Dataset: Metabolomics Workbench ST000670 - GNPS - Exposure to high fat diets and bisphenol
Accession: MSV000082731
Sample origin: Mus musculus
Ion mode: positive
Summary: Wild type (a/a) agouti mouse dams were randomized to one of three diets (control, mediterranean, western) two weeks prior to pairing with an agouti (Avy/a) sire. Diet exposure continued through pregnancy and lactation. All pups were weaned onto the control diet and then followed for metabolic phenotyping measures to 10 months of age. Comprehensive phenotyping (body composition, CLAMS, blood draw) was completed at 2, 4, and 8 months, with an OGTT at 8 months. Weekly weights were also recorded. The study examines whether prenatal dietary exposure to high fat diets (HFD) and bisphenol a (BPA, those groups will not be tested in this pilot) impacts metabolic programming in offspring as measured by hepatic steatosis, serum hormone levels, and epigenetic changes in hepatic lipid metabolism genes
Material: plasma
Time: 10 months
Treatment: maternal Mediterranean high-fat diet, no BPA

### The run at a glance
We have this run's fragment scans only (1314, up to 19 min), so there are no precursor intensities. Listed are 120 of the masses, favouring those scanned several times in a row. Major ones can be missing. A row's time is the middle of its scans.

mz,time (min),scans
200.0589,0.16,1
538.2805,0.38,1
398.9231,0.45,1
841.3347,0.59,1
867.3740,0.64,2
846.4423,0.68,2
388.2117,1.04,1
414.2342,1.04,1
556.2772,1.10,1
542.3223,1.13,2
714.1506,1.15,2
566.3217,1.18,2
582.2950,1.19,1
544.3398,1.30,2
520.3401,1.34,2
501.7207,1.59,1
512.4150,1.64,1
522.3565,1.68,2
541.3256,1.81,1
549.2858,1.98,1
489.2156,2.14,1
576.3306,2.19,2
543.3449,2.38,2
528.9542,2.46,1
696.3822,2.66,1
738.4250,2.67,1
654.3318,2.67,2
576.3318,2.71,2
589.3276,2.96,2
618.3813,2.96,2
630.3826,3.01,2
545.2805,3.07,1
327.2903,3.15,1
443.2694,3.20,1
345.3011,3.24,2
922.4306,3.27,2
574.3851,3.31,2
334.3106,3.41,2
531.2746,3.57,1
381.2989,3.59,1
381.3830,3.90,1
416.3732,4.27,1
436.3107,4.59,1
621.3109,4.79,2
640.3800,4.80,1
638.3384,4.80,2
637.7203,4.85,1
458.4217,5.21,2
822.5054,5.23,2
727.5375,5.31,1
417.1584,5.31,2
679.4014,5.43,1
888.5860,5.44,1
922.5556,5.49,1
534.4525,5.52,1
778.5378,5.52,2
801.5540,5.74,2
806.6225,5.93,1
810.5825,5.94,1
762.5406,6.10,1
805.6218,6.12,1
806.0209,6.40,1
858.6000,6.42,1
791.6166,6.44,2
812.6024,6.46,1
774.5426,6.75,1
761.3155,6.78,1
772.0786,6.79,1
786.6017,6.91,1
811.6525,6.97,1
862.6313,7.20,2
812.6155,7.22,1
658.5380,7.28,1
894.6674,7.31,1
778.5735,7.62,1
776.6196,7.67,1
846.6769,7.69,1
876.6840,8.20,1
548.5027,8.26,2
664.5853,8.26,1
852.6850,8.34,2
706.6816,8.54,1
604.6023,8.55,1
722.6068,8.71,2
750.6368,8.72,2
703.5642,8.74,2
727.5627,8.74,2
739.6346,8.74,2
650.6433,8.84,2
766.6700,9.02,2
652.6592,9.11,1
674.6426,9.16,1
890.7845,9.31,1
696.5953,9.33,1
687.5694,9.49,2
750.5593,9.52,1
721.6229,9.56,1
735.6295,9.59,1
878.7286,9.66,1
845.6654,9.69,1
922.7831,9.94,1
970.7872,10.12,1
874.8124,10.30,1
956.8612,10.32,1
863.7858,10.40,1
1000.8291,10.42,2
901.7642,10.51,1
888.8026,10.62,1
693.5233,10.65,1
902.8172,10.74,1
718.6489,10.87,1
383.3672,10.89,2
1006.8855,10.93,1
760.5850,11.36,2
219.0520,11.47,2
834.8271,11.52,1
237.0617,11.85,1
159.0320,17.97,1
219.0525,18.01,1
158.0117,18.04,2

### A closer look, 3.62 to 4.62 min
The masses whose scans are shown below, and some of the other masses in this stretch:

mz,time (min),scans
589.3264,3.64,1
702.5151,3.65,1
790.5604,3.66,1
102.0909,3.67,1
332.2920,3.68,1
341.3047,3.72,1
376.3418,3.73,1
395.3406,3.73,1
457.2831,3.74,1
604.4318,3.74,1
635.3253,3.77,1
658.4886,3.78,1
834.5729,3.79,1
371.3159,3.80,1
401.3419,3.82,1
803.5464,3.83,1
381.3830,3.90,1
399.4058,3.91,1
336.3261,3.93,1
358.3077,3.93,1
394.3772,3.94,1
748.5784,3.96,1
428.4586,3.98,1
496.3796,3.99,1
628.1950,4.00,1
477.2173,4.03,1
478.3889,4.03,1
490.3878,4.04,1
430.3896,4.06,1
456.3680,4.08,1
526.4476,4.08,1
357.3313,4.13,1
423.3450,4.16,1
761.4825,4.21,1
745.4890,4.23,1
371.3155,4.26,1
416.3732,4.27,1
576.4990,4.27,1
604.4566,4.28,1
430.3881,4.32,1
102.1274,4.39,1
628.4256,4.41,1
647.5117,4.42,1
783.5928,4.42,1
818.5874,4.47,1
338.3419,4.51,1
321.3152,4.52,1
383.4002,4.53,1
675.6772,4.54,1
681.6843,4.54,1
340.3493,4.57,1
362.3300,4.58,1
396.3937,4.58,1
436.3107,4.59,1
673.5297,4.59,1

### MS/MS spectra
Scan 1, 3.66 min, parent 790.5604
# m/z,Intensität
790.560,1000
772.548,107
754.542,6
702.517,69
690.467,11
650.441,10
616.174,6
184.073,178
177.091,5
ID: Ion formula probably C42H81NO10P+. Estimated probability 0.90.
Fragment ions:
- 184.073 C5H15NO4P+
- 650.441 C33H65NO9P+
- 690.467 C36H69NO9P+
- 772.548 C42H79NO9P+
- 790.560 C42H81NO10P+ precursor

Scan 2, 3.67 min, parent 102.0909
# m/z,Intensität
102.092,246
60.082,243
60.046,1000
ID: Ion formula probably C5H12NO+. Some main peaks are unassigned, so the spectrum may be mixed.

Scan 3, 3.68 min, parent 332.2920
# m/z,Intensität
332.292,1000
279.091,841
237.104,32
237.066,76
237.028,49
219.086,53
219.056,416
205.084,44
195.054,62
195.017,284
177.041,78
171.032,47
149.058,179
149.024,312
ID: Ion formula probably C20H39NNaO+. This ion alone may not settle the call. Some main peaks are unassigned, so the spectrum may be mixed.

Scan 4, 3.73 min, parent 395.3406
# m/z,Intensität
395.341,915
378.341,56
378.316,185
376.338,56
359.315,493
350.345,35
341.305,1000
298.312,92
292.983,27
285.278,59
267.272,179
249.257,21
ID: Candidate ion formulas, none certain: C22H43N4O2+ 0.43. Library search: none.

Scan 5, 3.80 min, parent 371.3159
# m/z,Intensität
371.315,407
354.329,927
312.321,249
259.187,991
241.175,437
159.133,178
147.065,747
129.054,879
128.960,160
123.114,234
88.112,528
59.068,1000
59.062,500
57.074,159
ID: Ion formula probably C22H43O4+. This spectrum alone may not be enough to confirm it.

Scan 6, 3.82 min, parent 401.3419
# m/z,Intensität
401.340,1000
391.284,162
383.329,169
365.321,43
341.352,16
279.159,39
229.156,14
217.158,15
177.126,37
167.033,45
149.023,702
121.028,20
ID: Composition C27H45O2+; not identified further.

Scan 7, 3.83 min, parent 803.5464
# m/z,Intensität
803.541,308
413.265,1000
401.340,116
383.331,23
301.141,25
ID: Ion formula probably C48H76NaO8+. This scan alone may not settle the call. Estimated probability 0.63.
Fragment ions:
- 413.265 C24H38NaO4+
- 803.541 C48H76NaO8+ precursor

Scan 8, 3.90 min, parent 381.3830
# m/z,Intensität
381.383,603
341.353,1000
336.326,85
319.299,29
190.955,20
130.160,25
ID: Ion formula probably C24H49N2O+. Estimated probability 0.51.
Fragment ions:
- 336.326 C22H42NO+
- 341.353 C21H45N2O+
- 381.383 C24H49N2O+ precursor

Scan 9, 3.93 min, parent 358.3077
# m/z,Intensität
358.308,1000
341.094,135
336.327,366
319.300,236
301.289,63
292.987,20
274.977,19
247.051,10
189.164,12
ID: Composition C22H41NNaO+; not identified further. This ion alone may not settle the call.

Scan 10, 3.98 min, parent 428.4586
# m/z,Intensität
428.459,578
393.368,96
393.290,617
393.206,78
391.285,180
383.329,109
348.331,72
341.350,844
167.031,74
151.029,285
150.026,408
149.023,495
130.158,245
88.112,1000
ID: By mass alone: 130.158 C8H20N+, 88.112 C5H14N+. No confident formula. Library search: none.

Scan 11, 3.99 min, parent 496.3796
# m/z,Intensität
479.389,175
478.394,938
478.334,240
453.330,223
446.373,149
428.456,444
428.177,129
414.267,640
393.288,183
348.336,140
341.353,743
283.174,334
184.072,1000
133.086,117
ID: Composition C25H55NO6P+; not identified further. This scan alone may not settle the call.

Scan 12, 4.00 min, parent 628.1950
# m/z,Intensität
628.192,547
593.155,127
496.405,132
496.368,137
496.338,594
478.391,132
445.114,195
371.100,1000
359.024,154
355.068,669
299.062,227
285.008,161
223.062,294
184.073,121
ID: Likely siloxane background ion. Estimated probability 0.95.

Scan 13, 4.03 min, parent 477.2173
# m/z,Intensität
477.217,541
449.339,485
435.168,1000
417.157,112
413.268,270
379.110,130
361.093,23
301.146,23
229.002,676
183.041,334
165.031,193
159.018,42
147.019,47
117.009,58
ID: Ion formula probably C22H39O7P2+. Estimated probability 0.74.
Fragment ions:
- 147.019 C5H8O3P+
- 165.031 C5H10O4P+
- 229.002 C5H11O6P2+
- 417.157 C19H31O6P2+
- 435.168 C19H33O7P2+
- 477.217 C22H39O7P2+ precursor

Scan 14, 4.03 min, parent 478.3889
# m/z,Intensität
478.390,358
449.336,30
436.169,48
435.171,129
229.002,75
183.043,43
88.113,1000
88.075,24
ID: By mass alone: 88.113 C5H14N+. Candidate ion formulas, none certain: C29H52NO4+ 0.63. Top candidate: [M+H]+ of C29H51NO4. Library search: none.

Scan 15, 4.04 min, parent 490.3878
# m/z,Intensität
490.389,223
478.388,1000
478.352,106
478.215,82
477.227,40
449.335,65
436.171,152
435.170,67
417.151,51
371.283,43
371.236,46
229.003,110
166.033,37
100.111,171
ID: By mass alone: 100.111 C6H14N+. Candidate ion formulas, none certain: C30H52NO4+ 0.11. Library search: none.

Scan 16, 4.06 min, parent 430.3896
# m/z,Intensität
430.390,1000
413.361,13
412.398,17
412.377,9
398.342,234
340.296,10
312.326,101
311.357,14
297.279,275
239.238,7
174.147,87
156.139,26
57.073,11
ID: Ion C25H52NO4+, likely [M+H]+ of C25H51NO4; structure open. Estimated probability 0.93.
Fragment ions:
- 156.139 C9H18NO+
- 297.279 C19H37O2+
- 312.326 C20H42NO+
- 413.361 C25H49O4+
- 430.390 C25H52NO4+ precursor

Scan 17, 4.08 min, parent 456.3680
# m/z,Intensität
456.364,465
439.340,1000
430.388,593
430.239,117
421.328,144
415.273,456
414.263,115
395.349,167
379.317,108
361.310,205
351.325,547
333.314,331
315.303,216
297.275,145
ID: Ion C26H50NO5+, likely [M+NH4]+ of C26H46O5; structure open. This scan alone may not settle the call. Estimated probability 0.89.
Fragment ions:
- 315.303 C23H39+
- 333.314 C23H41O+
- 351.325 C23H43O2+
- 361.310 C24H41O2+
- 421.328 C26H45O4+
- 439.340 C26H47O5+
- 456.364 C26H50NO5+ precursor
Candidates for C26H46O5 [M+NH4]+, with the chance of each:
- CCCCCCCCCCCCCCCCCC=C1CC(CO)(COC(C)=O)OC1=O: 37%
- something else: 63%

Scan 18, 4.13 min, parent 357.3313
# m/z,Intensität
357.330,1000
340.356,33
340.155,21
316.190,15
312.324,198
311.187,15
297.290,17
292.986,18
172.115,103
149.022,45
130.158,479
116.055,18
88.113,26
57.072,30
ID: By mass alone: 130.158 C8H20N+, 88.113 C5H14N+. No confident formula. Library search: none.

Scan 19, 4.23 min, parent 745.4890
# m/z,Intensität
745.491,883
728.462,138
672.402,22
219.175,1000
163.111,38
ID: Tentatively CC(C)(C)c1cc(Cn2c(=O)n(Cc3cc(C(C)(C)C)c(O)c(C(C)(C)C)c3)c(=O)n(Cc3cc(C(C)(C)C)c(O)c(C(C)(C)C)c3)c2=O)ccc1O (C44H61N3O6, [M+NH4]+). Estimated probability 0.67. Class: Benzene and substituted derivatives.
Fragment ions:
- 219.175 C15H23O+
- 728.462 C44H62N3O6+
- 745.491 C44H65N4O6+ precursor
Candidates for C44H61N3O6 [M+NH4]+, with the chance of each:
- CC(C)(C)c1cc(Cn2c(=O)n(Cc3cc(C(C)(C)C)c(O)c(C(C)(C)C)c3)c(=O)n(Cc3cc(C(C)(C)C)c(O)c(C(C)(C)C)c3)c2=O)ccc1O: 67%
- something else: 33%

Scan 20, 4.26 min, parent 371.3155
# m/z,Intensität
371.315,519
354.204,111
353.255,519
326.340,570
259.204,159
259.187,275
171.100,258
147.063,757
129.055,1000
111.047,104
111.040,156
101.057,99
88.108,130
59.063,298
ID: Composition C22H43O4+; not identified further. This scan alone may not settle the call. Some main peaks are unassigned, so the spectrum may be mixed.

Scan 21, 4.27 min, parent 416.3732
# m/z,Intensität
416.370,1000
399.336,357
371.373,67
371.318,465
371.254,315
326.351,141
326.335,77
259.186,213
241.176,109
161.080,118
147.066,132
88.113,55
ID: Ion formula probably C24H50NO4+. This scan alone may not settle the call.

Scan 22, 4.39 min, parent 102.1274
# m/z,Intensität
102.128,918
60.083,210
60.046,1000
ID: Ion formula probably C6H16N+.

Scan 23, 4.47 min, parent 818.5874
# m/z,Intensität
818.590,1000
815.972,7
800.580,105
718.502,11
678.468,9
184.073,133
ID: Ion C44H85NO10P+, likely [M+H]+ of C44H84NO10P; structure open. Estimated probability 0.80.
Fragment ions:
- 184.073 C5H15NO4P+
- 678.468 C35H69NO9P+
- 718.502 C38H73NO9P+
- 800.580 C44H83NO9P+
- 818.590 C44H85NO10P+ precursor

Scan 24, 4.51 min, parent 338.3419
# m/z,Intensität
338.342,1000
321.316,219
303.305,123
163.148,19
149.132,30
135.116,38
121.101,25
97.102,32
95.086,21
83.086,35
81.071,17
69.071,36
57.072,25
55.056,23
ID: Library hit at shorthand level: FA 22:1 amide | C22H43NO | [M+H]+.
Fragment ions:
- 81.071 C6H9+
- 83.086 C6H11+
- 95.086 C7H11+
- 97.102 C7H13+
- 121.101 C9H13+
- 135.116 C10H15+
- 149.132 C11H17+
- 163.148 C12H19+
- 303.305 C22H39+
- 321.316 C22H41O+
- 338.342 C22H44NO+ precursor

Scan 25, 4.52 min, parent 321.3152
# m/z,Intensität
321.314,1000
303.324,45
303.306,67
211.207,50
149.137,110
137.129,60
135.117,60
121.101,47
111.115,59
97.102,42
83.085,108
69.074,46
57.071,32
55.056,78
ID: Appears at about the same time as scan 24, and the two masses fit one molecule, C22H43NO, as [M+H]+ there and [M+H-NH3]+ here. So this ion is probably C22H41O+.

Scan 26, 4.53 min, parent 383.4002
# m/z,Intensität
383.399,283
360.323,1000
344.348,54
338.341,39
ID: Ion formula probably C24H51N2O+. This scan alone may not settle the call. Some main peaks are unassigned, so the spectrum may be mixed.

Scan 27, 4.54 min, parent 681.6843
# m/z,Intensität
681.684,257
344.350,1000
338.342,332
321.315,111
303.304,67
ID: Candidate ion formulas, none certain: C43H89N2O3+ 0.57. Top candidate: [M+H]+ of C43H88N2O3. Assuming C43H89N2O3+: fragment formulas: 344.350 C21H46NO2+, 338.342 C22H44NO+, 321.315 C22H41O+, 303.304 C22H39+. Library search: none.

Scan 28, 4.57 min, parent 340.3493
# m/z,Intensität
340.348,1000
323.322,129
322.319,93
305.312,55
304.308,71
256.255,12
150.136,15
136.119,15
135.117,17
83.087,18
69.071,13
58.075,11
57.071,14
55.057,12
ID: Neutral losses: NH3 to 323.322, H2O + NH3 to 305.312. By mass alone: 135.117 C10H15+, 69.071 C5H9+. No confident formula. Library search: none.

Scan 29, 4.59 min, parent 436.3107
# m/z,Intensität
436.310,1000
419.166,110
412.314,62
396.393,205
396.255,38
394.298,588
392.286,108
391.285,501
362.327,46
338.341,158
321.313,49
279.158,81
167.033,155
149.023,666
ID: Neutral losses: C2H2O to 394.298. Candidate ion formulas, none certain: C22H46NO5S+ 0.10. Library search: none.

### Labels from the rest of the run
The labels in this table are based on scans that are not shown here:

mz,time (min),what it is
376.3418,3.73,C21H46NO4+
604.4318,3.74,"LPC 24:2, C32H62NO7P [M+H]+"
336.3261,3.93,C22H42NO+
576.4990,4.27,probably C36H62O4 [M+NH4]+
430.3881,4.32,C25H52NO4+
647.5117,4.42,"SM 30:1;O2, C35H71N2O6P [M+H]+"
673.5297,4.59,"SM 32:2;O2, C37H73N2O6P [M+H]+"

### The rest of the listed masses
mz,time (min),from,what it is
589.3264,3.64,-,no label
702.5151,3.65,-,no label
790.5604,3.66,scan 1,tentatively C42H81NO10P+
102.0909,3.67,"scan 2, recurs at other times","tentatively C5H12NO+ (the spectrum may be mixed) (perhaps background, or a peak's tail)"
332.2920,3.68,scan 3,tentatively C20H39NNaO+ (the spectrum may be mixed)
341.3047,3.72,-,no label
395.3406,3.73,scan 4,no label
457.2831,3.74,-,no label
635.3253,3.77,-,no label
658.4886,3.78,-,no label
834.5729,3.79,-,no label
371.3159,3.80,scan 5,tentatively C22H43O4+
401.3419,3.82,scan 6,probably C27H45O2+
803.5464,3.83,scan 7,tentatively C48H76NaO8+
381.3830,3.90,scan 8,tentatively C24H49N2O+
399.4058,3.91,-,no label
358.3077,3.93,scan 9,probably C22H41NNaO+
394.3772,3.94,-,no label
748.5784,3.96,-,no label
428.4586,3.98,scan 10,no label
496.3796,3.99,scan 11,probably C25H55NO6P+
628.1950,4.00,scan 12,probably a siloxane background ion
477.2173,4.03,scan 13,tentatively C22H39O7P2+
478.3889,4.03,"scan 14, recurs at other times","no label (perhaps background, or a peak's tail)"
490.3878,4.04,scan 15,no label
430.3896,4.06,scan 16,probably C25H51NO4 [M+H]+
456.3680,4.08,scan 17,probably C26H46O5 [M+NH4]+
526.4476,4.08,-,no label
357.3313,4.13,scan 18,no label
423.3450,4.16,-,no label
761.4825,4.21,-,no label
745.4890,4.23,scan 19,"tentatively CC(C)(C)c1cc(Cn2c(=O)n(Cc3cc(C(C)(C)C)c(O)c(C(C)(C)C)c3)c(=O)n(Cc3cc(C(C)(C)C)c(O)c(C(C)(C)C)c3)c2=O)ccc1O, C44H61N3O6 [M+NH4]+, usually a lab contaminant"
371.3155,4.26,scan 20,probably C22H43O4+ (the spectrum may be mixed)
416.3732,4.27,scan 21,tentatively C24H50NO4+
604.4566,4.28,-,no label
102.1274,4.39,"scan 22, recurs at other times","tentatively C6H16N+ (perhaps background, or a peak's tail)"
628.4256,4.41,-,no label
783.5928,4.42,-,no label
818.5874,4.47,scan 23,probably C44H84NO10P [M+H]+
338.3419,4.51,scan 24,"putatively FA 22:1 amide, C22H43NO [M+H]+, usually a lab contaminant"
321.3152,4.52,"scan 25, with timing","probably [M+H-NH3]+ of the molecule that gives 338.3419 (putatively FA 22:1 amide), usually a lab contaminant"
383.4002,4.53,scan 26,tentatively C24H51N2O+ (the spectrum may be mixed)
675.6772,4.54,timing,"probably [2M+H]+ of the molecule that gives 338.3419 (putatively FA 22:1 amide), usually a lab contaminant"
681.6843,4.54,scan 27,no label
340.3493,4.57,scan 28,no label
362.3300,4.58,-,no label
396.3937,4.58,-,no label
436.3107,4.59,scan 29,no label

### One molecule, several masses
- At 4.51 min, 3 masses probably come from one molecule, putatively FA 22:1 amide (C22H43NO), usually a lab contaminant: 338.3419 [M+H]+, 675.6772 [2M+H]+ and 321.3152 [M+H-NH3]+.